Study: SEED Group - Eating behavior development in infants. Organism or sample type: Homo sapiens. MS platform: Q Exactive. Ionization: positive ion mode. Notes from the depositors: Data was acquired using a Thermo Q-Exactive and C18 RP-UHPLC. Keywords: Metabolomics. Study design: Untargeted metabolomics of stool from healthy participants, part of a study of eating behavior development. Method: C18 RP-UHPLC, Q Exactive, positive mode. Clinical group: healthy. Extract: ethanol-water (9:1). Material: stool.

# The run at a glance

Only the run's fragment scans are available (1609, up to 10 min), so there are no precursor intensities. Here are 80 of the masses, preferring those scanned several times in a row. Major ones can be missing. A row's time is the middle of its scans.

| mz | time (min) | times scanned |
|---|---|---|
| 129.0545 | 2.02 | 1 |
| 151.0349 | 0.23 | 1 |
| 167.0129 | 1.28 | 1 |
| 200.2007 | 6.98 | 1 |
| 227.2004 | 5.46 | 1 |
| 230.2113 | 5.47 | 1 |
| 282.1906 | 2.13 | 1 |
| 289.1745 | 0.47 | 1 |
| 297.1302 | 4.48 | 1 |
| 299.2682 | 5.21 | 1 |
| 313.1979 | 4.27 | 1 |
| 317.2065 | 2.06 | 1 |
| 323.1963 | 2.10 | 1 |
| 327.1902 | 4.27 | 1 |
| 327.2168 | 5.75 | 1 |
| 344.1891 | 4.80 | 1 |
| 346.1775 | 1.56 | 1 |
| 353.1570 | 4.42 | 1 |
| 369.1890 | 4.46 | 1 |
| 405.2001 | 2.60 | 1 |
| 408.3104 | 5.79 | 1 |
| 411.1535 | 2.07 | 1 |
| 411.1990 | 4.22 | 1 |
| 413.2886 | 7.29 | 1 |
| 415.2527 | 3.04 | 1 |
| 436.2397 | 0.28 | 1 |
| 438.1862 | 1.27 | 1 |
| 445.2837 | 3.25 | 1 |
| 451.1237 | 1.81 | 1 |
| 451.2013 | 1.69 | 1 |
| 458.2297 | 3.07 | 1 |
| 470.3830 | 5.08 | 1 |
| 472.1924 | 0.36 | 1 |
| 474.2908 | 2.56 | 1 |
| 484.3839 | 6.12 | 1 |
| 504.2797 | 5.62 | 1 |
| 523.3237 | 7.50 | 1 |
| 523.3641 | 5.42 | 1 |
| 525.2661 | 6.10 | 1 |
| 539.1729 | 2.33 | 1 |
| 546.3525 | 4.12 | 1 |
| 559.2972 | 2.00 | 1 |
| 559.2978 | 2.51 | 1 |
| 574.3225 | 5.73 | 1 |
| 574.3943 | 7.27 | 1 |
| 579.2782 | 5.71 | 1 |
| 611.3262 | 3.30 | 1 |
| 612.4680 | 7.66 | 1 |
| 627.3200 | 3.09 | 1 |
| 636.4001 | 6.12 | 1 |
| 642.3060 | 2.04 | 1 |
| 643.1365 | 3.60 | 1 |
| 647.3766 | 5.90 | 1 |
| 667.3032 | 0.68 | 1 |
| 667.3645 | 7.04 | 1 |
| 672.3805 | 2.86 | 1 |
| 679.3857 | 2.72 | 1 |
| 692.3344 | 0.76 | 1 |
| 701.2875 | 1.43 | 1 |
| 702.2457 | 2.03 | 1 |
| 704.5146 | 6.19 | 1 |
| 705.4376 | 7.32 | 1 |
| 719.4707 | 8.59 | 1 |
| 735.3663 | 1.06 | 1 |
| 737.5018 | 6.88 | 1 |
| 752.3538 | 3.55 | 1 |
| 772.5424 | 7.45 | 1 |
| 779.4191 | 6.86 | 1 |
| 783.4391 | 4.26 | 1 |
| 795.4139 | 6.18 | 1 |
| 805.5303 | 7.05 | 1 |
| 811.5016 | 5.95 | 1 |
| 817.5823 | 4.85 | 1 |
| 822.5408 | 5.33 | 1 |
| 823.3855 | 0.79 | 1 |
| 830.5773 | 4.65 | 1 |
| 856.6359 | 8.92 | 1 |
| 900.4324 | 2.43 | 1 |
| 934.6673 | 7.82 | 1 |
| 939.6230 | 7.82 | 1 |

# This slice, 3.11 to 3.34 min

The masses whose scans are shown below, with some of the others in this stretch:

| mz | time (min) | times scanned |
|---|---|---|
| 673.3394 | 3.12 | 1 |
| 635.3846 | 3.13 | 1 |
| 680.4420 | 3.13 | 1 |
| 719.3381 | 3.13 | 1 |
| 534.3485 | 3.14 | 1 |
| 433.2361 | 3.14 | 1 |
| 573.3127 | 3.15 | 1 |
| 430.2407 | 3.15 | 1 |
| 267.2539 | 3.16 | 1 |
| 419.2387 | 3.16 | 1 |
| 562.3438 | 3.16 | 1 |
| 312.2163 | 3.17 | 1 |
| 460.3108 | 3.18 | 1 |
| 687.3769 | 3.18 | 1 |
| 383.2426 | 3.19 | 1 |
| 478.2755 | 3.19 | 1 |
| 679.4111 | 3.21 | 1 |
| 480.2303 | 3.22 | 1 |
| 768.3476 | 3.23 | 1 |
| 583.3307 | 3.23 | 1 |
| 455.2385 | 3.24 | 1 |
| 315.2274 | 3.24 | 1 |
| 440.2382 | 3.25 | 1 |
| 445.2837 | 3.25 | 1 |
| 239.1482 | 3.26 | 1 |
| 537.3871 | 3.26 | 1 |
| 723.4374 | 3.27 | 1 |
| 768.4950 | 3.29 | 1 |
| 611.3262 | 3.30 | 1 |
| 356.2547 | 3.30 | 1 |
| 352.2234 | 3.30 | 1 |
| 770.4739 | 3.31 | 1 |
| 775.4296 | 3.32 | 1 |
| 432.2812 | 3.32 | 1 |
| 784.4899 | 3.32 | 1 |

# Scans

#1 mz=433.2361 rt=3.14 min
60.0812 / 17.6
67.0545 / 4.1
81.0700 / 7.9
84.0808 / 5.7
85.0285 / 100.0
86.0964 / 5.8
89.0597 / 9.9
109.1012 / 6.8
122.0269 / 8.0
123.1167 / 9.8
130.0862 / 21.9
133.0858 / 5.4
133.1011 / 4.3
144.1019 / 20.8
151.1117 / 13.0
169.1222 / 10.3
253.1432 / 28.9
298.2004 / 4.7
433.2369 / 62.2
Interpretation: Likely formula C20H36N2O6S ([M+H]+, ion C20H37N2O6S+). Estimated probability 0.93.
Chance of each structure for C20H36N2O6S [M+H]+:
- CCCCCC=CC(CC(=O)OC(CC(=O)[O-])C[N+](C)(C)C)SCC(N)C(=O)O (in silico) (0.14)
- CCCCCC=CC(CC(=O)OC(CCC(=O)[O-])[N+](C)(C)C)SCC(N)C(=O)O (in silico) (0.03)
- other (0.83)

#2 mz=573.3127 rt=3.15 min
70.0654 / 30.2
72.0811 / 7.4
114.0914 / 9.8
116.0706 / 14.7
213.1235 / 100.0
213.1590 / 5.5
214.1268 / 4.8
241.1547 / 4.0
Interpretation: Ion formula probably C26H45N4O10+. Estimated probability 0.88.

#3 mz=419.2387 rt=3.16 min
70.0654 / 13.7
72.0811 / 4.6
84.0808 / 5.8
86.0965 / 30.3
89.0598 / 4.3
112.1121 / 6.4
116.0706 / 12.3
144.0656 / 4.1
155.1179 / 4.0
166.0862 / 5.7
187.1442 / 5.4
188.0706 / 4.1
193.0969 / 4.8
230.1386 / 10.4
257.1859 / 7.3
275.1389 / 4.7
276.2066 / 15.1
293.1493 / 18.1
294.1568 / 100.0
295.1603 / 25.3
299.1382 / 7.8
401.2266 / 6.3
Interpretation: Low-mass fragments fit 116.0706 C5H10NO2+, 112.1121 C7H14N+, 86.0965 C5H12N+, 84.0808 C5H10N+, 70.0654 C4H8N+. Possible markers: 86.0965 (leucine or isoleucine immonium).

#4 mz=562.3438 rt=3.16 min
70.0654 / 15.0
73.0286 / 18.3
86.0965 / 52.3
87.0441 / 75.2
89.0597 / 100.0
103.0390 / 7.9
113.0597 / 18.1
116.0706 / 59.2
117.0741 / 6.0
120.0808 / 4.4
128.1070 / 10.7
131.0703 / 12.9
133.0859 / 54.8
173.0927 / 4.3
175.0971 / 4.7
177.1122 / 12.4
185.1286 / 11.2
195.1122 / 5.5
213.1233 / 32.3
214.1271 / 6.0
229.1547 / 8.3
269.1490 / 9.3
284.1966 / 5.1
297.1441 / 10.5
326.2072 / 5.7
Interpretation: Composition C24H52NO13+; not identified further. Estimated probability 0.94.

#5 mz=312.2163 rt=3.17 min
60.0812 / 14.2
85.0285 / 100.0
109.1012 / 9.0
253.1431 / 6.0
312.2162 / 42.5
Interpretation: Fragments are those of a acylcarnitine. Mass fits CAR 10:2, C17H29NO4, as [M+H]+.

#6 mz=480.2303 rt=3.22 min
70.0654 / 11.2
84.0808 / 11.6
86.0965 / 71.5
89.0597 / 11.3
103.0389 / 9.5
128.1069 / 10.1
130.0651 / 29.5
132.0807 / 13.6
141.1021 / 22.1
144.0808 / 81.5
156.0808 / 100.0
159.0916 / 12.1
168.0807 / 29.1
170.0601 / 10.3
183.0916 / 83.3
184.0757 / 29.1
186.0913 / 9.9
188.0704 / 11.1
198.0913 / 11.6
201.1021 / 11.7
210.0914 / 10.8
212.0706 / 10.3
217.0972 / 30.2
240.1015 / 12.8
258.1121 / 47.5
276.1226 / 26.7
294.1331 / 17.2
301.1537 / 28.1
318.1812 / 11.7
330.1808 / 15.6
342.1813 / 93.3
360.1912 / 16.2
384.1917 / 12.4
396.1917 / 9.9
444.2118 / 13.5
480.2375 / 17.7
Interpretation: Likely formula C23H33N3O8 ([M+H]+, ion C23H34N3O8+). Estimated probability 0.94. Class: Carboxylic acids and derivatives.

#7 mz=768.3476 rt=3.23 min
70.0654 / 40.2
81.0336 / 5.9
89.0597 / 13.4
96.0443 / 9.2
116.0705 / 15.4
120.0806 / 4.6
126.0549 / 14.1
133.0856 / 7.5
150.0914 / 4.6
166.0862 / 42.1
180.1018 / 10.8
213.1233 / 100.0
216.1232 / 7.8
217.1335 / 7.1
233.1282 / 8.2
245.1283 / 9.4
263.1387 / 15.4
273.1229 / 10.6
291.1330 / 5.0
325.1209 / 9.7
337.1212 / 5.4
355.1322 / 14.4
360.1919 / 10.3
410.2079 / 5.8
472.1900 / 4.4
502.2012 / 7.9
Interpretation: Low-mass fragments fit 126.0549 C6H8NO2+, 116.0705 C5H10NO2+, 96.0443 C5H6NO+, 89.0597 C4H9O2+, 70.0654 C4H8N+. Possible markers: 70.0654 (proline immonium).

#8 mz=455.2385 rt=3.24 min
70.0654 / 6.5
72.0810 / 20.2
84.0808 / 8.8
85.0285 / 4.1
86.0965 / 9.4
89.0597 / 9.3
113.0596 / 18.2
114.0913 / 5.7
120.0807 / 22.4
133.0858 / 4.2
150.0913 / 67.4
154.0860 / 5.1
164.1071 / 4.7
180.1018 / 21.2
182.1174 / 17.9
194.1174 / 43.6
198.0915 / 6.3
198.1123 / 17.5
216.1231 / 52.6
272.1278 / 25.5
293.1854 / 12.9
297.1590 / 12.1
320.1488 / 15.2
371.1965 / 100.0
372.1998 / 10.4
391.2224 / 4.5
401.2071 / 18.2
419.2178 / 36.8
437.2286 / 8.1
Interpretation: Likely formula C22H34N2O8 ([M+H]+, ion C22H35N2O8+). Estimated probability 0.97. Class: Carboxylic acids and derivatives.

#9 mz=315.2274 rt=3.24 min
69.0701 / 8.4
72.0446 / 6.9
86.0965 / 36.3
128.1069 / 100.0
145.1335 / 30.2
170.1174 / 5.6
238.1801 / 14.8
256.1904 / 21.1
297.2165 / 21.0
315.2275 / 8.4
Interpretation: Likely formula C16H30N2O4 ([M+H]+, ion C16H31N2O4+). Estimated probability 0.99. Class: Fatty Acyls.
Chance of each structure for C16H30N2O4 [M+H]+:
- CC(=O)NCCCCCNC(=O)CCCCCCCC(=O)O (in silico) (0.22)
- other (0.78)

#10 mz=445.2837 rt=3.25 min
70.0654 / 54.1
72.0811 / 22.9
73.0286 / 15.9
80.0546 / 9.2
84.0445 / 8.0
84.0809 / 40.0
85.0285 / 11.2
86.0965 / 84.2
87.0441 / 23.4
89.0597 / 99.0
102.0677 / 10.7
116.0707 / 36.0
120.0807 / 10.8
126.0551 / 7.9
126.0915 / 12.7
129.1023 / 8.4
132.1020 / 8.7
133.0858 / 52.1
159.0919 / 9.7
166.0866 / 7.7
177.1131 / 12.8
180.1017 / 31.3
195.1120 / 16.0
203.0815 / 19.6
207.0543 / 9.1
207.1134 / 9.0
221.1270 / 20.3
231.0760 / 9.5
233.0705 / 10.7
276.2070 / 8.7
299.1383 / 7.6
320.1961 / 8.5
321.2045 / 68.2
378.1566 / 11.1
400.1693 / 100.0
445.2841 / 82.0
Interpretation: Low-mass fragments fit 116.0707 C5H10NO2+, 89.0597 C4H9O2+, 86.0965 C5H12N+, 84.0809 C5H10N+, 70.0654 C4H8N+. Possible markers: 89.0597 (polyethylene glycol unit), 86.0965 (leucine or isoleucine immonium), 84.0809 (lysine or pipecolate immonium).

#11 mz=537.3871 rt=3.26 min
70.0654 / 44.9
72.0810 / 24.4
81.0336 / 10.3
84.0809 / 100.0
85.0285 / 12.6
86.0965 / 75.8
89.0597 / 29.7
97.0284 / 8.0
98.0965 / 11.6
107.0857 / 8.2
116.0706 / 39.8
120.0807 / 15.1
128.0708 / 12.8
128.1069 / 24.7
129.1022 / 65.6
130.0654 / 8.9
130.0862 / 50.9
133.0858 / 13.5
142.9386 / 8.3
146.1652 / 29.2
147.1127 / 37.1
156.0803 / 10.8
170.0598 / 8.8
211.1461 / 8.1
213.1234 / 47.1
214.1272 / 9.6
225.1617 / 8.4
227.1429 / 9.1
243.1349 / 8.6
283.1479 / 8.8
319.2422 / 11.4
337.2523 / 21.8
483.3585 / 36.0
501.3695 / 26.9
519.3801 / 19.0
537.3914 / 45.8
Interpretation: Ion formula probably C30H53N2O6+. Estimated probability 0.58.
Chance of each structure for C30H52N2O6 [M+H]+:
- Lys-CA, CC(CCC(=O)NC(CCCCN)C(=O)O)C1CCC2C3C(O)CC4CC(O)CCC4(C)C3CC(O)C12C (0.10)
- other (0.90)

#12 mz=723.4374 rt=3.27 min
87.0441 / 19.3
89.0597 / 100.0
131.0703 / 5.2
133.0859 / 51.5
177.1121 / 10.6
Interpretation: HO-PEG16-OH, OCCOCCOCCOCCOCCOCCOCCOCCOCCOCCOCCOCCOCCOCCOCCOCCO; C32H66O17, [M+H]+. No standard was run. Estimated probability 0.95. Class: Organooxygen compounds.
Chance of each structure for C32H66O17 [M+H]+:
- HO-PEG16-OH, OCCOCCOCCOCCOCCOCCOCCOCCOCCOCCOCCOCCOCCOCCOCCOCCO (0.95)
- other (0.05)

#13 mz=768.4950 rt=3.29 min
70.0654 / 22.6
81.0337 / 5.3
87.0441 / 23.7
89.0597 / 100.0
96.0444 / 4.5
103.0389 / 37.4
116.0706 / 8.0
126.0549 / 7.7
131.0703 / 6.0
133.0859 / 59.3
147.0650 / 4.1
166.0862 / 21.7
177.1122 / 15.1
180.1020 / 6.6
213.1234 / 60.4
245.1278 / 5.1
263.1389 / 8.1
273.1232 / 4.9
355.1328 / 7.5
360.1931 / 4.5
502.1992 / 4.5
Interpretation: Composition C34H74NO17+; not identified further. Estimated probability 0.93. Class: Organooxygen compounds. A better scan would help confirm this.

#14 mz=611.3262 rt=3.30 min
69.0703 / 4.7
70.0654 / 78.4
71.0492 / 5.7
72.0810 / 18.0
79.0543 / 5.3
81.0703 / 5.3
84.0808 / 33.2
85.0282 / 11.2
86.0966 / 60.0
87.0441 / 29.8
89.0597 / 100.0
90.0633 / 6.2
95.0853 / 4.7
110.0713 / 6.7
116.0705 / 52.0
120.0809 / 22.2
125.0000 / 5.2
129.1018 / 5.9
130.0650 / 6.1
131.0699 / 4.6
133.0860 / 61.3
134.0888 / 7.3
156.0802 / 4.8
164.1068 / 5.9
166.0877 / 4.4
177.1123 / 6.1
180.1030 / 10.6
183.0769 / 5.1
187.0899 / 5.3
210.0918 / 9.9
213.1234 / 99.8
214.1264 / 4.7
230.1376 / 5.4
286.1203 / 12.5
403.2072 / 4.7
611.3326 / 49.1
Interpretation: Low-mass fragments fit 116.0705 C5H10NO2+, 89.0597 C4H9O2+, 86.0966 C5H12N+, 84.0808 C5H10N+, 70.0654 C4H8N+. Possible markers: 89.0597 (polyethylene glycol unit), 86.0966 (leucine or isoleucine immonium), 84.0808 (lysine or pipecolate immonium).

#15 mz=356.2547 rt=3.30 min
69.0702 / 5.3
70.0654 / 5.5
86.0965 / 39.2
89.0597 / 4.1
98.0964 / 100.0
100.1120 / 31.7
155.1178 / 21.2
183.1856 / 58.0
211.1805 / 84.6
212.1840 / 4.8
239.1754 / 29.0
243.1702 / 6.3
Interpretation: Ion formula probably C18H34N3O4+. Estimated probability 0.70.

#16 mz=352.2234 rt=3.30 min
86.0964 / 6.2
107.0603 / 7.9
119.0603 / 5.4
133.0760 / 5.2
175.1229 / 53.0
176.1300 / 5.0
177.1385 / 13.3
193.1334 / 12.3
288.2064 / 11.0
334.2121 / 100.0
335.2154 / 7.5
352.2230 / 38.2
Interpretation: Likely formula C18H29N3O4 ([M+H]+, ion C18H30N3O4+). Estimated probability 0.89. Class: Carboxylic acids and derivatives.

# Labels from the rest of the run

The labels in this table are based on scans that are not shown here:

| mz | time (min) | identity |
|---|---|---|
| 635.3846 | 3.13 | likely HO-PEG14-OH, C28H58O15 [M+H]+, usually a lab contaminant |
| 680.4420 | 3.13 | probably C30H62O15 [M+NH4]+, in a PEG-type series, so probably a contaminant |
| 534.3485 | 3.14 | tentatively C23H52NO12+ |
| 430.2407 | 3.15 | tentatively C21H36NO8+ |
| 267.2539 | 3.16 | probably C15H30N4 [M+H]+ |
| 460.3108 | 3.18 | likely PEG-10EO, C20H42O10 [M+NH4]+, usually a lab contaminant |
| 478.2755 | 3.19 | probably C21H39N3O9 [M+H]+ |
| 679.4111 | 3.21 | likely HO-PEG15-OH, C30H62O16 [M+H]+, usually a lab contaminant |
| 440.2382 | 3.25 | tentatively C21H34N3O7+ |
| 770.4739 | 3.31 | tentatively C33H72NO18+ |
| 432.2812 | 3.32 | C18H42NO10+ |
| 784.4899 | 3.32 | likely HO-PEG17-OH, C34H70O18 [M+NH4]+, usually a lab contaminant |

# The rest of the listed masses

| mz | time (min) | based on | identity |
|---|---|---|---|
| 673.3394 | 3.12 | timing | probably [M+K]+ of the molecule that gives 635.3846 (likely HO-PEG14-OH), usually a lab contaminant |
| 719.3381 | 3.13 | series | likely a PEG-type polymer or detergent, one of a series with steps of C2H4O |
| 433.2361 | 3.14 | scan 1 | probably C20H36N2O6S [M+H]+ |
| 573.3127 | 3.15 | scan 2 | tentatively C26H45N4O10+ |
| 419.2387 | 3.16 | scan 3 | not assigned |
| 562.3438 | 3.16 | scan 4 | C24H52NO13+, in a PEG-type series, so probably a contaminant |
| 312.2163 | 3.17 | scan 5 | CAR 10:2, C17H29NO4 [M+H]+ |
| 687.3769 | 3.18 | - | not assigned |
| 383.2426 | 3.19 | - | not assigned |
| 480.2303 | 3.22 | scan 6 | probably C23H33N3O8 [M+H]+ |
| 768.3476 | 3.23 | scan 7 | not assigned |
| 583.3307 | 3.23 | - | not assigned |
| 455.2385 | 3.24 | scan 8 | probably C22H34N2O8 [M+H]+ |
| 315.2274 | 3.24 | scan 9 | probably C16H30N2O4 [M+H]+ |
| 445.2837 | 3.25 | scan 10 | not assigned |
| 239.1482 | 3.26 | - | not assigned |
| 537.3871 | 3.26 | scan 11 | tentatively C30H53N2O6+ |
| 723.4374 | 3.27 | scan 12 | HO-PEG16-OH, C32H66O17 [M+H]+, usually a lab contaminant |
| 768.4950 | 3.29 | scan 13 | probably C34H74NO17+, in a PEG-type series, so probably a contaminant |
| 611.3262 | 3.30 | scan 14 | not assigned |
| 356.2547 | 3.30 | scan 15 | tentatively C18H34N3O4+ |
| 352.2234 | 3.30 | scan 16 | probably C18H29N3O4 [M+H]+ |
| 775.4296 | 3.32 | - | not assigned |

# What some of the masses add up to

- At 3.13 min, 2 masses probably come from one molecule, likely HO-PEG14-OH (C28H58O15), usually a lab contaminant: 635.3846 [M+H]+ and 673.3394 [M+K]+.